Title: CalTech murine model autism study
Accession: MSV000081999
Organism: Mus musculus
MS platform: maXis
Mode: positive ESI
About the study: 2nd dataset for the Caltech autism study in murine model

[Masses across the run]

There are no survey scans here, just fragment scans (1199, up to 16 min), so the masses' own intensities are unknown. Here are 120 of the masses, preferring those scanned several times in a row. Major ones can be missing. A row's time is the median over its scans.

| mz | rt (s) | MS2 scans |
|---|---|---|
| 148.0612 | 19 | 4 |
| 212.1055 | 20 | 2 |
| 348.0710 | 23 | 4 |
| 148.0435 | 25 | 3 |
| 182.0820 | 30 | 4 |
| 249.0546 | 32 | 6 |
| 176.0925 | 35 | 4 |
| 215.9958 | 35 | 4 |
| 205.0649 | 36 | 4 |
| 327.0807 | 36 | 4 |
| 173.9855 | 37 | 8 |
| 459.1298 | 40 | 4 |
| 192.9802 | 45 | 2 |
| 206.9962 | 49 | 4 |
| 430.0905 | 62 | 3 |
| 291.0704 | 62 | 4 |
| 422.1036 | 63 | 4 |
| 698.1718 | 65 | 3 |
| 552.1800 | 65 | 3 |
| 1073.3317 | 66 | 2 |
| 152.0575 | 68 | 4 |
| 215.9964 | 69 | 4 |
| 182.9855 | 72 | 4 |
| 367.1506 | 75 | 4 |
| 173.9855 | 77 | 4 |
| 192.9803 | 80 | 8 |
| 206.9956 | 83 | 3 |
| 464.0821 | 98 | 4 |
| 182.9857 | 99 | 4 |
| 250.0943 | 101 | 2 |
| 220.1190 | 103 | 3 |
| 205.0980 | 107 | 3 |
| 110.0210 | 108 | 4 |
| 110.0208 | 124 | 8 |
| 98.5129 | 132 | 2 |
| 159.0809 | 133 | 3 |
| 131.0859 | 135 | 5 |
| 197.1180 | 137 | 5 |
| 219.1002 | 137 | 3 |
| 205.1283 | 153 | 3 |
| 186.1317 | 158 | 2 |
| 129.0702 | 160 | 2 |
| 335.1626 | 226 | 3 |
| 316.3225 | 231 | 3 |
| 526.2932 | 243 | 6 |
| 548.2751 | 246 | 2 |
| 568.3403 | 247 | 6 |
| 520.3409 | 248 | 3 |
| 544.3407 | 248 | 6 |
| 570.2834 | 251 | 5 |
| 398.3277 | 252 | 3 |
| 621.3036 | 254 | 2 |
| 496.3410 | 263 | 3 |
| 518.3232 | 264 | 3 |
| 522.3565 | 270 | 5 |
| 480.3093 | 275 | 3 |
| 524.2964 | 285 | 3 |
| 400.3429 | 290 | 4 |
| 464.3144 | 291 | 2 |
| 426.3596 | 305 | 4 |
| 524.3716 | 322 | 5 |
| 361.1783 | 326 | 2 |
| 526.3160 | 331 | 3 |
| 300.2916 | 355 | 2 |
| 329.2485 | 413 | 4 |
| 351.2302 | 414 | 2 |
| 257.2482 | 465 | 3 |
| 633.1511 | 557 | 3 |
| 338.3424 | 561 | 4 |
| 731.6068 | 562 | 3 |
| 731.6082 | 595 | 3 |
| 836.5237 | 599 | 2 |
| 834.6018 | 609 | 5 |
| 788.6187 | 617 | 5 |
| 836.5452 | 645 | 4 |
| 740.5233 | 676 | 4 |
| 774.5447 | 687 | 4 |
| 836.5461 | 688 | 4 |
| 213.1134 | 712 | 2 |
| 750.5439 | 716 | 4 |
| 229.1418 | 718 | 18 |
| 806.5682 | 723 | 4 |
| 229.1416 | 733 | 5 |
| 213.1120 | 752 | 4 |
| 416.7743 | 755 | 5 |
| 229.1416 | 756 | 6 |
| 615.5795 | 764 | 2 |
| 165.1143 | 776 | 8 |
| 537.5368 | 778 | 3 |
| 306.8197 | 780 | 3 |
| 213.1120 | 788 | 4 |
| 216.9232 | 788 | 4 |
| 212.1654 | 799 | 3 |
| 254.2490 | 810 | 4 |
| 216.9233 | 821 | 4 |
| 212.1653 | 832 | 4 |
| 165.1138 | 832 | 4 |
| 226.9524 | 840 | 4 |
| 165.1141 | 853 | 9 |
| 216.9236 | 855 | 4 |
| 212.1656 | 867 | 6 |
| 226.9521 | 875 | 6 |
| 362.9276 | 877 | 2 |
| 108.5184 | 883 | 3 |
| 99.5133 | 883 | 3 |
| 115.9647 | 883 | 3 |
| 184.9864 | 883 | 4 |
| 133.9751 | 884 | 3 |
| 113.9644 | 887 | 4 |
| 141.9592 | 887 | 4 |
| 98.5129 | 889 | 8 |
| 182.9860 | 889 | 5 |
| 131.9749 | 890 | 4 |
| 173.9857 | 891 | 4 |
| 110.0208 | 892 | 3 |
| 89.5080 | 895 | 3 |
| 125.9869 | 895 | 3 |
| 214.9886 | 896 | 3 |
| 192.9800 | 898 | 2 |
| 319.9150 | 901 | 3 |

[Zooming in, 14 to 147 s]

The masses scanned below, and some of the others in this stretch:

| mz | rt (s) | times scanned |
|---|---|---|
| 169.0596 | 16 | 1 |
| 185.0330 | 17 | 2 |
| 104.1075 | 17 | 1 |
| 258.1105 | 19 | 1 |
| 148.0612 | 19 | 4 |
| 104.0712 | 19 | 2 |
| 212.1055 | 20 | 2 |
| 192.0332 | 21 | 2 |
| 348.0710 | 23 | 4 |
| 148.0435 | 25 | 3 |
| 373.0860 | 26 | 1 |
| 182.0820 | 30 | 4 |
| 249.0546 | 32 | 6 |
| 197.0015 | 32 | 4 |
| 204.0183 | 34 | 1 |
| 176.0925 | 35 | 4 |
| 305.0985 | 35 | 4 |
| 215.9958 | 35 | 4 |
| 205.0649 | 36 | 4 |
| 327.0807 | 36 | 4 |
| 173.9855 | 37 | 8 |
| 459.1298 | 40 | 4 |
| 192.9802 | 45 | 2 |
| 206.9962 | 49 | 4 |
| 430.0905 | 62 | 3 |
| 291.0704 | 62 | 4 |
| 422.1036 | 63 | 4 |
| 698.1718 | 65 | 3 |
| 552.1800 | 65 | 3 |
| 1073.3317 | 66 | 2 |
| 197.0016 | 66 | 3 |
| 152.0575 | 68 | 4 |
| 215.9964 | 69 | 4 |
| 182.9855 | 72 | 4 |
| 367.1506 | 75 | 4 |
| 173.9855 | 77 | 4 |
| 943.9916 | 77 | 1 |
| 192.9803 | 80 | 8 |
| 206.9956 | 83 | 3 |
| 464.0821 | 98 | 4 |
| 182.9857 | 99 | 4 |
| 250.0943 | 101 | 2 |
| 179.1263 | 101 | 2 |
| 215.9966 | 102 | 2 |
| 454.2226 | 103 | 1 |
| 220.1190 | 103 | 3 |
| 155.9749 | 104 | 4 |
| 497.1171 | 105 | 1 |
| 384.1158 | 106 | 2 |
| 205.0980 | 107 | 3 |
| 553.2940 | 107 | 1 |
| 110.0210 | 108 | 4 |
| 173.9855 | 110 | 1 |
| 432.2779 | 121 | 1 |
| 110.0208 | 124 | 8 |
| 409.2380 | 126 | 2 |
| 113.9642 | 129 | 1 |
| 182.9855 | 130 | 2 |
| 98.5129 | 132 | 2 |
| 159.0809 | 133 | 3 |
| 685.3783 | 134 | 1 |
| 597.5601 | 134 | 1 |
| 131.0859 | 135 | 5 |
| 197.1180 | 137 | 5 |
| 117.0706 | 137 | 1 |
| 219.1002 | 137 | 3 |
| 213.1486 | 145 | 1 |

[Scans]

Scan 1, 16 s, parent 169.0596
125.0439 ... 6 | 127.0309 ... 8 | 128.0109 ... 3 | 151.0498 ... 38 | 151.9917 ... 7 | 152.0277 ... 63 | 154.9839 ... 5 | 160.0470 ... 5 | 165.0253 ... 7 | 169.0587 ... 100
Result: Ion formula C5H10N2NaO3+; adduct and structure open. A better scan would help confirm this.

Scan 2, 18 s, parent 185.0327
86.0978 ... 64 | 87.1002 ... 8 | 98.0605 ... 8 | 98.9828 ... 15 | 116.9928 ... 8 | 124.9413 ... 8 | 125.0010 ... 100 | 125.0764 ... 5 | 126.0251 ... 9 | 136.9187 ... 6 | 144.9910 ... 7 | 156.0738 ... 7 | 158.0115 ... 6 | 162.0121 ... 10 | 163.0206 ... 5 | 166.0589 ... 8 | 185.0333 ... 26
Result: Tentative composition C5H10KN2O3+. This ion alone may not settle the call. Confidence 0.51.
Peaks:
m/z 98.0605 C5H8NO+ (loss of H2KNO2)
m/z 98.9828 C2H4KO2+ (loss of C3H6N2O)
m/z 125.0010 C4H6KO2+ (loss of CH4N2O)
m/z 185.0333 precursor

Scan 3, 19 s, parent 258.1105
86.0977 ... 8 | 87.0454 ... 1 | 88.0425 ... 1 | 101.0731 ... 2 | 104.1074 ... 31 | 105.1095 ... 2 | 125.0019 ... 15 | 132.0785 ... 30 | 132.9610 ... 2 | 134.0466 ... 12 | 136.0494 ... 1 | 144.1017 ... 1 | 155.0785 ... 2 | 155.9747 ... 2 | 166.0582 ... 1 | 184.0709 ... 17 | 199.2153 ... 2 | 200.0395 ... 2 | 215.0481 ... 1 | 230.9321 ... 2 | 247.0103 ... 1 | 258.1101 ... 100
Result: Tentative composition C8H21NO6P+. Confidence 0.89.
Peaks:
m/z 104.1074 C5H14NO+
m/z 144.1017 C7H14NO2+
m/z 258.1101 precursor

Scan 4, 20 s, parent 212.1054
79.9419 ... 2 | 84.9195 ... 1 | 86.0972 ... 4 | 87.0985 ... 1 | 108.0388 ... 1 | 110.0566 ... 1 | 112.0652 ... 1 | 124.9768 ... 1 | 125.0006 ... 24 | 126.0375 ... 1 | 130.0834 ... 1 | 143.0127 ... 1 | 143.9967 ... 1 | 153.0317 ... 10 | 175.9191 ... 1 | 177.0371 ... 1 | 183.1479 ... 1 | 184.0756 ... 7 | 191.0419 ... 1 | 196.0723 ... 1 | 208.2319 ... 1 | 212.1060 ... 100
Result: Likely 2-[ethoxy(hydroxy)phosphoryl]oxyethyl-trimethylazanium, CCOP(=O)(O)OCC[N+](C)(C)C (C7H19NO4P, [M]+). A better scan would help confirm this. Confidence 0.74.
Possible structures for C7H19NO4P [M]+ (probability):
2-[ethoxy(hydroxy)phosphoryl]oxyethyl-trimethylazanium, CCOP(=O)(O)OCC[N+](C)(C)C 0.74
none of these 0.26
Peaks:
m/z 86.0972 C5H12N+
m/z 125.0006 C2H6O4P+ (loss of C5H13N)
m/z 153.0317 C4H10O4P+ (*CCOP(=O)(O)OCC)
m/z 196.0723 C6H15NO4P+ (loss of CH4)
m/z 212.1060 precursor

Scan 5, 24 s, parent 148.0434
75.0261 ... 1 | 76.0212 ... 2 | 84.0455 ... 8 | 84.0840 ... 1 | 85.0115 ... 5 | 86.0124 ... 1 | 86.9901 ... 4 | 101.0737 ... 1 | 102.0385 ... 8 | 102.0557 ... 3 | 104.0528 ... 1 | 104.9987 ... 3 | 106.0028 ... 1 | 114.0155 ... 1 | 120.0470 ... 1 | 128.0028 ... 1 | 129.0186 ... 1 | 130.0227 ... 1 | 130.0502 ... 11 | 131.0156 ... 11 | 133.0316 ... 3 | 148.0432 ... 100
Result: C5H10NO2S+; most likely C5H9NO2S as [M+H]+. No structure assigned. Confidence 0.83. Likely class: Carboxylic acids and derivatives.
Peaks:
m/z 75.0261 C3H7S+ (loss of C2H3NO2)
m/z 76.0212 C2H6NS+ (loss of C3H4O2)
m/z 84.0455 C4H6NO+ (loss of CH4OS)
m/z 85.0115 C4H5S+ (loss of CH5NO2)
m/z 86.9901 C3H3OS+ (loss of C2H7NO)
m/z 102.0557 C4H8NO2+ (loss of CH2S)
m/z 104.0528 C4H10NS+ (loss of CO2)
m/z 120.0470 C4H10NOS+ (loss of CO)
m/z 131.0156 C5H7O2S+ (loss of NH3)
m/z 148.0432 precursor

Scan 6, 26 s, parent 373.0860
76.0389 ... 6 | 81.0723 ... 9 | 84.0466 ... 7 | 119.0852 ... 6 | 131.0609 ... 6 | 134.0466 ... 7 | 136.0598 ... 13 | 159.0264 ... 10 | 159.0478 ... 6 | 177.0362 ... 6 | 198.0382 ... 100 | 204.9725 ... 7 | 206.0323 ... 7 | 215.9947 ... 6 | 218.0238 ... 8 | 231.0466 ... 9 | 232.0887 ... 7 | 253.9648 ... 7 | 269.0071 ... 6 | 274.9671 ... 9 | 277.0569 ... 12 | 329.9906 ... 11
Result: By mass alone: 119.0852 C9H11+, 76.0389 C2H6NO2+. Tentative formulas, best first: C18H17N2O5S+ 0.08. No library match.

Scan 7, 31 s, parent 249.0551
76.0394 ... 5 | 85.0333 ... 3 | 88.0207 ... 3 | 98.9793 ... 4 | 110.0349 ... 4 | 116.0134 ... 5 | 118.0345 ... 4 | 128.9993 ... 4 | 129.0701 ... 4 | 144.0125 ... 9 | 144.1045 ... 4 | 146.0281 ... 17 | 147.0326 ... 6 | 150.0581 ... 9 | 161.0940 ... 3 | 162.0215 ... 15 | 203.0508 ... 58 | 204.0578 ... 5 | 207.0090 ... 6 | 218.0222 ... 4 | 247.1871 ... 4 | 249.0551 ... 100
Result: Ion formula C8H13N2O5S+; adduct and structure open. A better scan would help confirm this.

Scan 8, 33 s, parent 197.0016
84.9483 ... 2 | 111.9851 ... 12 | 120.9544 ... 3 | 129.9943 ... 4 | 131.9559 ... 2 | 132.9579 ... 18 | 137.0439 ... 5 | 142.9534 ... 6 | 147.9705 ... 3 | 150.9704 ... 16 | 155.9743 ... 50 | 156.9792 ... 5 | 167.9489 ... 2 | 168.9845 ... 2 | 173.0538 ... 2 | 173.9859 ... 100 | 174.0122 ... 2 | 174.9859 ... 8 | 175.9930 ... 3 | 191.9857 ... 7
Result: Reads as inorganic or metal-containing ion. Confidence 0.80.

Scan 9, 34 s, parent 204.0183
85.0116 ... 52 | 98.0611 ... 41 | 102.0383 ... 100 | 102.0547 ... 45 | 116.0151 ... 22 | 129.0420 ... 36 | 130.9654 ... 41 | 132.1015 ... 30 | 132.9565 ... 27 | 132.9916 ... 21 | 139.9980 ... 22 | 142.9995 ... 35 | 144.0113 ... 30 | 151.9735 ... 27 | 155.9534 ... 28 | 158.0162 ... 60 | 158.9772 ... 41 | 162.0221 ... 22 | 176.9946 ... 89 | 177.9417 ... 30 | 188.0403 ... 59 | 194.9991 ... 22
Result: No confident formula. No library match.

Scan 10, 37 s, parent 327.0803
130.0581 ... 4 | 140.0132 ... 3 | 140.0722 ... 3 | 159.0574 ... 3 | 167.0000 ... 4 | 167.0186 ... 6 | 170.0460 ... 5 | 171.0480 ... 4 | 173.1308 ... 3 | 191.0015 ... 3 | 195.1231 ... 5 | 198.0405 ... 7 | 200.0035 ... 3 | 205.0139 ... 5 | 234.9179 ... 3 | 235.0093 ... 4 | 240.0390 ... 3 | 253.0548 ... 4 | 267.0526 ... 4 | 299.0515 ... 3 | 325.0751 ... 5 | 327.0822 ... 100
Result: Tentative composition C11H16N2NaO8+. A better scan would help confirm this.

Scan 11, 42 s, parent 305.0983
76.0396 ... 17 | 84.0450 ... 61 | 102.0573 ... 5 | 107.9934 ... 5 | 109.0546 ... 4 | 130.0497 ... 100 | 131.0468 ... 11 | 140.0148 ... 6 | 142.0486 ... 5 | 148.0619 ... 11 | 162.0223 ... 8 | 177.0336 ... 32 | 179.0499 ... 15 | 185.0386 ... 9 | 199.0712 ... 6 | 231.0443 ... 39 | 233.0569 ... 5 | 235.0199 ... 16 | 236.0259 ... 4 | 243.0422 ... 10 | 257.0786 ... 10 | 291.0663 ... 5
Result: C11H17N2O8+; most likely C11H16N2O8 as [M+H]+. No structure assigned. Confidence 0.88.
Possible structures for C11H16N2O8 [M+H]+ (probability):
spaglumic acid, CC(=O)NC(CC(=O)O)C(=O)NC(CCC(=O)O)C(=O)O 0.13
CC(=O)NC(CC(=O)NC(CCC(=O)O)C(=O)O)C(=O)O 0.08
none of these 0.79
Peaks:
m/z 76.0396 C2H6NO2+
m/z 84.0450 C4H6NO+
m/z 107.9934 CH2NO5+
m/z 130.0497 C5H8NO3+
m/z 142.0486 C6H8NO3+
m/z 185.0386 C3H9N2O7+
m/z 199.0712 C8H11N2O4+
m/z 233.0569 C11H9N2O4+
m/z 235.0199 C6H7N2O8+ (loss of C5H10)

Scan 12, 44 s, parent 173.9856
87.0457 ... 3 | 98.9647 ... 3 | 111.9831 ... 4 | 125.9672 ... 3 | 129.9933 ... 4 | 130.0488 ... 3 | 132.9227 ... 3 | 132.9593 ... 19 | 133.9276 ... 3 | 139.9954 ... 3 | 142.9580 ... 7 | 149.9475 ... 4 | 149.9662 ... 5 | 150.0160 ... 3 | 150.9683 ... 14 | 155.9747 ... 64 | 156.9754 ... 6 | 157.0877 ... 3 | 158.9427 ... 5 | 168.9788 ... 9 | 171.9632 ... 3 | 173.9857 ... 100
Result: Reads as inorganic or metal-containing ion. Confidence 0.80.

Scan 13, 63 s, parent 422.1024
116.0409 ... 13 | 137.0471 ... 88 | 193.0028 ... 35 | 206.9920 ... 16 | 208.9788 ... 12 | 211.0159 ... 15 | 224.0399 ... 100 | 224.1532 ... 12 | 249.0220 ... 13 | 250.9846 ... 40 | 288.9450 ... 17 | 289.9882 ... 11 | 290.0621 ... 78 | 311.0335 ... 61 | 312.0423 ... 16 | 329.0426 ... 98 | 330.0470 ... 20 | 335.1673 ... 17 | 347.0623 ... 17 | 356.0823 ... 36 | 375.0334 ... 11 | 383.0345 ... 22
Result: Neutral losses: C5H8O4 to 290.0621. Tentative formulas, best first: C18H20N3O7S+ 0.17. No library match.

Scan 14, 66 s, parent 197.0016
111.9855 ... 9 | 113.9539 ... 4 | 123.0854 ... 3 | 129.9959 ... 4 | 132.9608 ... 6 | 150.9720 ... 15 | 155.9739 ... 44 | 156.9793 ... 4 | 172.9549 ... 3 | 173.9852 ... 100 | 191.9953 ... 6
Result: Reads as inorganic or metal-containing ion. Confidence 0.80.

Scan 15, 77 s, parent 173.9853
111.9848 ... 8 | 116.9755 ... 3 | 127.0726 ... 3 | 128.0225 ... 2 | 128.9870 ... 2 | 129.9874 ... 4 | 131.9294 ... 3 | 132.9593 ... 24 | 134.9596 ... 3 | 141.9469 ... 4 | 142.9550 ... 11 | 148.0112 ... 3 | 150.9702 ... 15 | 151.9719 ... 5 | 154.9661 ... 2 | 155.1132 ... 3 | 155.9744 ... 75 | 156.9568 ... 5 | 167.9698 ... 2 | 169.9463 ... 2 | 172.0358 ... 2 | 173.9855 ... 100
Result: Reads as inorganic or metal-containing ion. Confidence 0.80.

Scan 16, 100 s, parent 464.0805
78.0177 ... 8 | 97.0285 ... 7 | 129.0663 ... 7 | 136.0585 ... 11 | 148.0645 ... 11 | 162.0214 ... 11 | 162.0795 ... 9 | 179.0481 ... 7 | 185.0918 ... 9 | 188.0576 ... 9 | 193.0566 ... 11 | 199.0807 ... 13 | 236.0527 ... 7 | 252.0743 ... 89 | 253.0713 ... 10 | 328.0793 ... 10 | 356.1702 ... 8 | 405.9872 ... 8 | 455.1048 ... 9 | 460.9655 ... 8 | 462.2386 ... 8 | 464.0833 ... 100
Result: [M+H]+ of C14H18N5O11P; best candidate, uncertain: N(6)-(1,2-dicarboxyethyl)-AMP, O=C(O)CC(Nc1ncnc2c1ncn2C1OC(COP(=O)(O)O)C(O)C1O)C(=O)O. Confidence 0.60.
Possible structures for C14H18N5O11P [M+H]+ (probability):
N(6)-(1,2-dicarboxyethyl)-AMP, O=C(O)CC(Nc1ncnc2c1ncn2C1OC(COP(=O)(O)O)C(O)C1O)C(=O)O 0.60
none of these 0.40
Peaks:
m/z 78.0177 CH4NO3+
m/z 97.0285 C5H5O2+
m/z 129.0663 C5H9N2O2+
m/z 193.0566 C4H9N4O5+
m/z 464.0833 precursor

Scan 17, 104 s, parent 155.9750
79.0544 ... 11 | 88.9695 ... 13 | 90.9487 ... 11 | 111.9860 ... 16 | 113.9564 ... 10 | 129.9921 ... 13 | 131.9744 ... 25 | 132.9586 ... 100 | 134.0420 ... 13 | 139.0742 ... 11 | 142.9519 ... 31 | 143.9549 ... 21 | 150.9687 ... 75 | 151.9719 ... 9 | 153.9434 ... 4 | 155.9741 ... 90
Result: Reads as inorganic or metal-containing ion. Confidence 0.80.

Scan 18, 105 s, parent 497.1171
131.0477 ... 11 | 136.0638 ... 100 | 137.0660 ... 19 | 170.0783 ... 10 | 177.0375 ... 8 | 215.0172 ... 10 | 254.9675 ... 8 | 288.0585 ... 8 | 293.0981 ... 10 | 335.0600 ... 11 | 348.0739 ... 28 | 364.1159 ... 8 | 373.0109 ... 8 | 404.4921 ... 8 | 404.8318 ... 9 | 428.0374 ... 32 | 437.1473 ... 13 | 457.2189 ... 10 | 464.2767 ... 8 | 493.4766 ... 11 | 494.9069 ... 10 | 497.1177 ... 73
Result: Tentative composition C18H22N6O9P+. Confidence 0.65.
Possible structures for C18H21N6O9P [M+H]+ (probability):
2-Amino-3-hydroxy-4-methylbenzoyl-AMP, Cc1ccc(C(=O)OP(=O)(O)OCC2OC(n3cnc4c(N)ncnc43)C(O)C2O)c(N)c1O 0.43
Cc1ncc(COP(=O)(O)OC2C(CO)OC(n3cnc4c(N)ncnc43)C2O)c(C=O)c1O 0.03
none of these 0.54

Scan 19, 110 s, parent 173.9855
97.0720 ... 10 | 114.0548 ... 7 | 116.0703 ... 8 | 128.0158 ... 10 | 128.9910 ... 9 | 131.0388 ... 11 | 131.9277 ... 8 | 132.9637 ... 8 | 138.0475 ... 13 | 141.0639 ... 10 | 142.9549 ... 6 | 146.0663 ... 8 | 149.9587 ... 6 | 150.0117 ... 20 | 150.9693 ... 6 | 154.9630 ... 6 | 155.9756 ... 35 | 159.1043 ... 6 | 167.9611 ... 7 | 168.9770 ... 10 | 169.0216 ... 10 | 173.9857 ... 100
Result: Tentative composition C5H4NO4S+. A better scan would help confirm this.

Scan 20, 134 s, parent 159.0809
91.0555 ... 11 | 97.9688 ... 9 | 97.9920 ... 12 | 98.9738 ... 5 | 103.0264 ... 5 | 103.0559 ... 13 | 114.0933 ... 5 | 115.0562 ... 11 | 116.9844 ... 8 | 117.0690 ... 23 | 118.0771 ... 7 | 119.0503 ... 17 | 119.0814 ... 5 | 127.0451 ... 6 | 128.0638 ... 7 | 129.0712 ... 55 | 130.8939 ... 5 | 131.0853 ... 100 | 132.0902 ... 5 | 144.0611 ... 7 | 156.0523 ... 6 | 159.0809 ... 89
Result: C11H11O+; most likely C11H10O as [M+H]+. No structure assigned. A better scan would help confirm this. Confidence 0.77.
Possible structures for C11H10O [M+H]+ (probability):
2-naphthalenemethanol, OCc1ccc2ccccc2c1 0.18
none of these 0.82
Peaks:
m/z 117.0690 C9H9+ (loss of C2H2O)
m/z 131.0853 C10H11+ (loss of CO)
m/z 159.0809 precursor

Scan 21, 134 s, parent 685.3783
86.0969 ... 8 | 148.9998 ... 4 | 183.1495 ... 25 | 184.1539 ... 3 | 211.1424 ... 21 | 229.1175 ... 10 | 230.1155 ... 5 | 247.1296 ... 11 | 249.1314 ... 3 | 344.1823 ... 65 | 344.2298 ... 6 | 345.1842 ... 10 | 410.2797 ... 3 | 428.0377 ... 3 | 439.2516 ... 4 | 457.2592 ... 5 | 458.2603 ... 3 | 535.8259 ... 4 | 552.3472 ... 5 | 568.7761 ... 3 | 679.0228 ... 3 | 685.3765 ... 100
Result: Tentative composition C31H53N6O11+. Confidence 0.59.
Possible structures for C31H52N6O11 [M+H]+ (probability):
CCC(C)C(NC(=O)C(N)CC(=O)O)C(=O)NC(C(=O)NC(C(=O)N1CCCC1C(=O)NC(CC(=O)O)C(=O)O)C(C)CC)C(C)CC 0.10
CC(C)CC(NC(=O)C(N)CC(=O)O)C(=O)NC(CC(C)C)C(=O)N1CCCC1C(=O)NC(CCCCNC(=O)CCC(=O)O)C(=O)O (in silico) 0.05
CCC(C)C(NC(=O)C(N)CCC(=O)O)C(=O)NC(CC(=O)O)C(=O)NC(CC(C)C)C(=O)N1CCCC1C(=O)NC(C(=O)O)C(C)C 0.05
none of these 0.80
Peaks:
m/z 86.0969 C5H12N+
m/z 183.1495 C10H19N2O+
m/z 410.2797 C25H36N3O2+
m/z 552.3472 C25H50N3O10+
m/z 685.3765 precursor

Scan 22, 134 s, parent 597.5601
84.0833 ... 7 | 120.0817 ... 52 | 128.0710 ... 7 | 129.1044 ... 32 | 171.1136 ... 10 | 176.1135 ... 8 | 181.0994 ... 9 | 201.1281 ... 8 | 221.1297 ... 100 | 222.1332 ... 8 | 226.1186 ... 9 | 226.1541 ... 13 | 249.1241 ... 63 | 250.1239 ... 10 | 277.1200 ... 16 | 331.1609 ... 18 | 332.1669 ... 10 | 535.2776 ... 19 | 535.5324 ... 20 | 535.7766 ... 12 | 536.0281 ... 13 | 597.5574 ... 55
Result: By mass alone: 120.0817 C8H10N+. Tentative formulas, best first: C36H73N2O4+ 0.11. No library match.

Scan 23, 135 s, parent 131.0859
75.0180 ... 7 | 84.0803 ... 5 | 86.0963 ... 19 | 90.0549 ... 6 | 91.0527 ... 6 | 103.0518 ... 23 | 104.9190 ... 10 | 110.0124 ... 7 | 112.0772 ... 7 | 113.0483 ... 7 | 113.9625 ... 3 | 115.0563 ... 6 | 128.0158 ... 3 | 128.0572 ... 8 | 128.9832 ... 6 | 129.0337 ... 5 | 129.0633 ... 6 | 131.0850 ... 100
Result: No confident formula. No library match.

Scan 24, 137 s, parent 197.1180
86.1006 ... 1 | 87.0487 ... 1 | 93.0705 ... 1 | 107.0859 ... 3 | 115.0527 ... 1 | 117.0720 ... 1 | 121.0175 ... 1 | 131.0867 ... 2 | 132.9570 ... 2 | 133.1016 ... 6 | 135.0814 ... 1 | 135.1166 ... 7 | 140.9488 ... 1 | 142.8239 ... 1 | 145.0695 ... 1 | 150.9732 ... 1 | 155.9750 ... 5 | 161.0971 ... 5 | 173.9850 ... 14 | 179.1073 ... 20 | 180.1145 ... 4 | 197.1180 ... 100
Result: Likely Loliolide, CC1(C)CC(O)CC2(C)OC(=O)C=C12 (C11H16O3, [M+H]+). Confidence 0.85.
Possible structures for C11H16O3 [M+H]+ (probability):
Loliolide, CC1(C)CC(O)CC2(C)OC(=O)C=C12 0.85
none of these 0.15
Peaks:
m/z 93.0705 C7H9+
m/z 107.0859 C8H11+ (loss of C3H6O3)
m/z 115.0527 C9H7+
m/z 133.1016 C10H13+ (loss of CH2O2 + H2O)
m/z 135.0814 C9H11O+ (loss of C2H6O2)
m/z 135.1166 C10H15+ (loss of CH2O3)
m/z 161.0971 C11H13O+ (loss of 2 H2O)
m/z 179.1073 C11H15O2+ (loss of H2O)
m/z 197.1180 precursor

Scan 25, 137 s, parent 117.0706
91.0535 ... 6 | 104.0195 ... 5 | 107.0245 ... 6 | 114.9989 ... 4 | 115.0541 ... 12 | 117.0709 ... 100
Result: Tentative composition C9H9+.

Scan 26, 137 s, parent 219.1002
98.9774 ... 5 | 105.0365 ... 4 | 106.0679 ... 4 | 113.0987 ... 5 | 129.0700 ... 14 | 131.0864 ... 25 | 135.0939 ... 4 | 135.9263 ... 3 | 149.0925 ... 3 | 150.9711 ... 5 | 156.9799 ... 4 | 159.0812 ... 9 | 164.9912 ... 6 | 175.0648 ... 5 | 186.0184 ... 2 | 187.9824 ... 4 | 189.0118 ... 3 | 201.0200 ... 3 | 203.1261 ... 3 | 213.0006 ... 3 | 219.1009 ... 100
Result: Appears at about the same time as scan 24, and together they fit one molecule, C11H16O3, as [M+H]+ there and [M+Na]+ here. Going by this scan only: Tentative composition C13H15O3+. A better scan would help confirm this.

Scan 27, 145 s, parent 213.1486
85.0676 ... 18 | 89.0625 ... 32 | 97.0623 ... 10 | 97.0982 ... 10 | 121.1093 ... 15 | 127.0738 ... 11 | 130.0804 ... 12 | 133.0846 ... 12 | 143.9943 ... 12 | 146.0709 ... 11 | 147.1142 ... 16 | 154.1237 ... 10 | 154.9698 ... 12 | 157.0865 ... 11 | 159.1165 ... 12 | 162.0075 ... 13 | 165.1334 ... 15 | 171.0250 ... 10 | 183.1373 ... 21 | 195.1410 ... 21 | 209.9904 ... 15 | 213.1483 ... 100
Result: Tentative composition C12H21O3+.

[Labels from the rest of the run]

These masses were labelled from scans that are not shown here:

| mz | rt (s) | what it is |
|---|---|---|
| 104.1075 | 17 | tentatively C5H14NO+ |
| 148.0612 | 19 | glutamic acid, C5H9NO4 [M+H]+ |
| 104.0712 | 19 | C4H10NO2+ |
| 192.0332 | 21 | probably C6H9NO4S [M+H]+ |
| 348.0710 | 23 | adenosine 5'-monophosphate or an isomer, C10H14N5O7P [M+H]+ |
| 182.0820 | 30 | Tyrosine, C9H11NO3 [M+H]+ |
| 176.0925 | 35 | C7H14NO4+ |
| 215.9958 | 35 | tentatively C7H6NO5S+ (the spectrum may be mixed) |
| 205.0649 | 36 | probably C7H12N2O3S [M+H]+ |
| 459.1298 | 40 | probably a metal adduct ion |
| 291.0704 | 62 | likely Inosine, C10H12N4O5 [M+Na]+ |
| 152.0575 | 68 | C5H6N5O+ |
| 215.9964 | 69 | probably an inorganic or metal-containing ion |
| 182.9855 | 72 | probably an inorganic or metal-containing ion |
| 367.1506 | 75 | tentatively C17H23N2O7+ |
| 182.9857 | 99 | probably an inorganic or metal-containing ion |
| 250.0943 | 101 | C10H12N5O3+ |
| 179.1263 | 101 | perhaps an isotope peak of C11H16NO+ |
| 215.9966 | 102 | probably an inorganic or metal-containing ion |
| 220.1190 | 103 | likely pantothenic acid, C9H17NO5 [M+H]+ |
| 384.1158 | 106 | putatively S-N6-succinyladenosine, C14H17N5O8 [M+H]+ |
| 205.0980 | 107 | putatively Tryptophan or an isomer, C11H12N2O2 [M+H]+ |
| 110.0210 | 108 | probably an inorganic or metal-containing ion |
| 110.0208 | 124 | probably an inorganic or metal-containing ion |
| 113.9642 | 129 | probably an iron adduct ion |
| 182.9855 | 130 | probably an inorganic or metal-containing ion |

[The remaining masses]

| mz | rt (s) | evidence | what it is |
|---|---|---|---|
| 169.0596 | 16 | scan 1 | probably C5H10N2NaO3+ |
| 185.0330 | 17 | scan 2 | tentatively C5H10KN2O3+ |
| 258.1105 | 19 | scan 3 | tentatively C8H21NO6P+ |
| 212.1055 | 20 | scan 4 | likely 2-[ethoxy(hydroxy)phosphoryl]oxyethyl-trimethylazanium, C7H19NO4P [M]+ |
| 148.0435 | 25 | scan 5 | probably C5H9NO2S [M+H]+ |
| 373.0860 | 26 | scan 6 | unassigned |
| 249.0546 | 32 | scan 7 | probably C8H13N2O5S+ |
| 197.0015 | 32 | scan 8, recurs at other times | probably an inorganic or metal-containing ion (perhaps background, or a peak's tail) |
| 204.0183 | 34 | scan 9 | unassigned |
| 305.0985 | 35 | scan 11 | probably C11H16N2O8 [M+H]+ |
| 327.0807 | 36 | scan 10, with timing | probably [M+Na]+ of the molecule that gives 305.0985 (C11H16N2O8) |
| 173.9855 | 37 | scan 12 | probably an inorganic or metal-containing ion |
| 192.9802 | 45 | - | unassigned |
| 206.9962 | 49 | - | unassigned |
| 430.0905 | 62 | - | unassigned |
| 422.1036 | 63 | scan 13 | unassigned |
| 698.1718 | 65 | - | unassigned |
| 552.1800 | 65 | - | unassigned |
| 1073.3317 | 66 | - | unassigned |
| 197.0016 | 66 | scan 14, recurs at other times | probably an inorganic or metal-containing ion (perhaps background, or a peak's tail) |
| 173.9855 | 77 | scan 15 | probably an inorganic or metal-containing ion |
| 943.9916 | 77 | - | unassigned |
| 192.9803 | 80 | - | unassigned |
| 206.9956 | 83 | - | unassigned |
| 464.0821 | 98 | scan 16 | tentatively N(6)-(1,2-dicarboxyethyl)-AMP, C14H18N5O11P [M+H]+ |
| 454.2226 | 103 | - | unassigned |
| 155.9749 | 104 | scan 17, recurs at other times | probably an inorganic or metal-containing ion (perhaps background, or a peak's tail) |
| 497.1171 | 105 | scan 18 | tentatively C18H22N6O9P+ |
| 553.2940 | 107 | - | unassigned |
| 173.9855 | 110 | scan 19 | tentatively C5H4NO4S+ |
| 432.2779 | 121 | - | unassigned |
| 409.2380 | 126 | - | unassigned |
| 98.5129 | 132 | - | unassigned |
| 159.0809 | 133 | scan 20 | probably C11H10O [M+H]+ |
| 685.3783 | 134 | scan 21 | tentatively C31H53N6O11+ |
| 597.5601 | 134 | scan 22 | unassigned |
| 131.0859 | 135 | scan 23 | unassigned |
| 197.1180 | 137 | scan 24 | likely Loliolide, C11H16O3 [M+H]+ |
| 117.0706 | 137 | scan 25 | tentatively C9H9+ |
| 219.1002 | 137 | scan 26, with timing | tentatively C13H15O3+, though it may just be [M+Na]+ of the molecule that gives 197.1180 (likely Loliolide) |
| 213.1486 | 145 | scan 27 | tentatively C12H21O3+ |

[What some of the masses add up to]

- At 35 s, 2 masses probably come from one molecule, C11H16N2O8: 305.0985 [M+H]+ and 327.0807 [M+Na]+.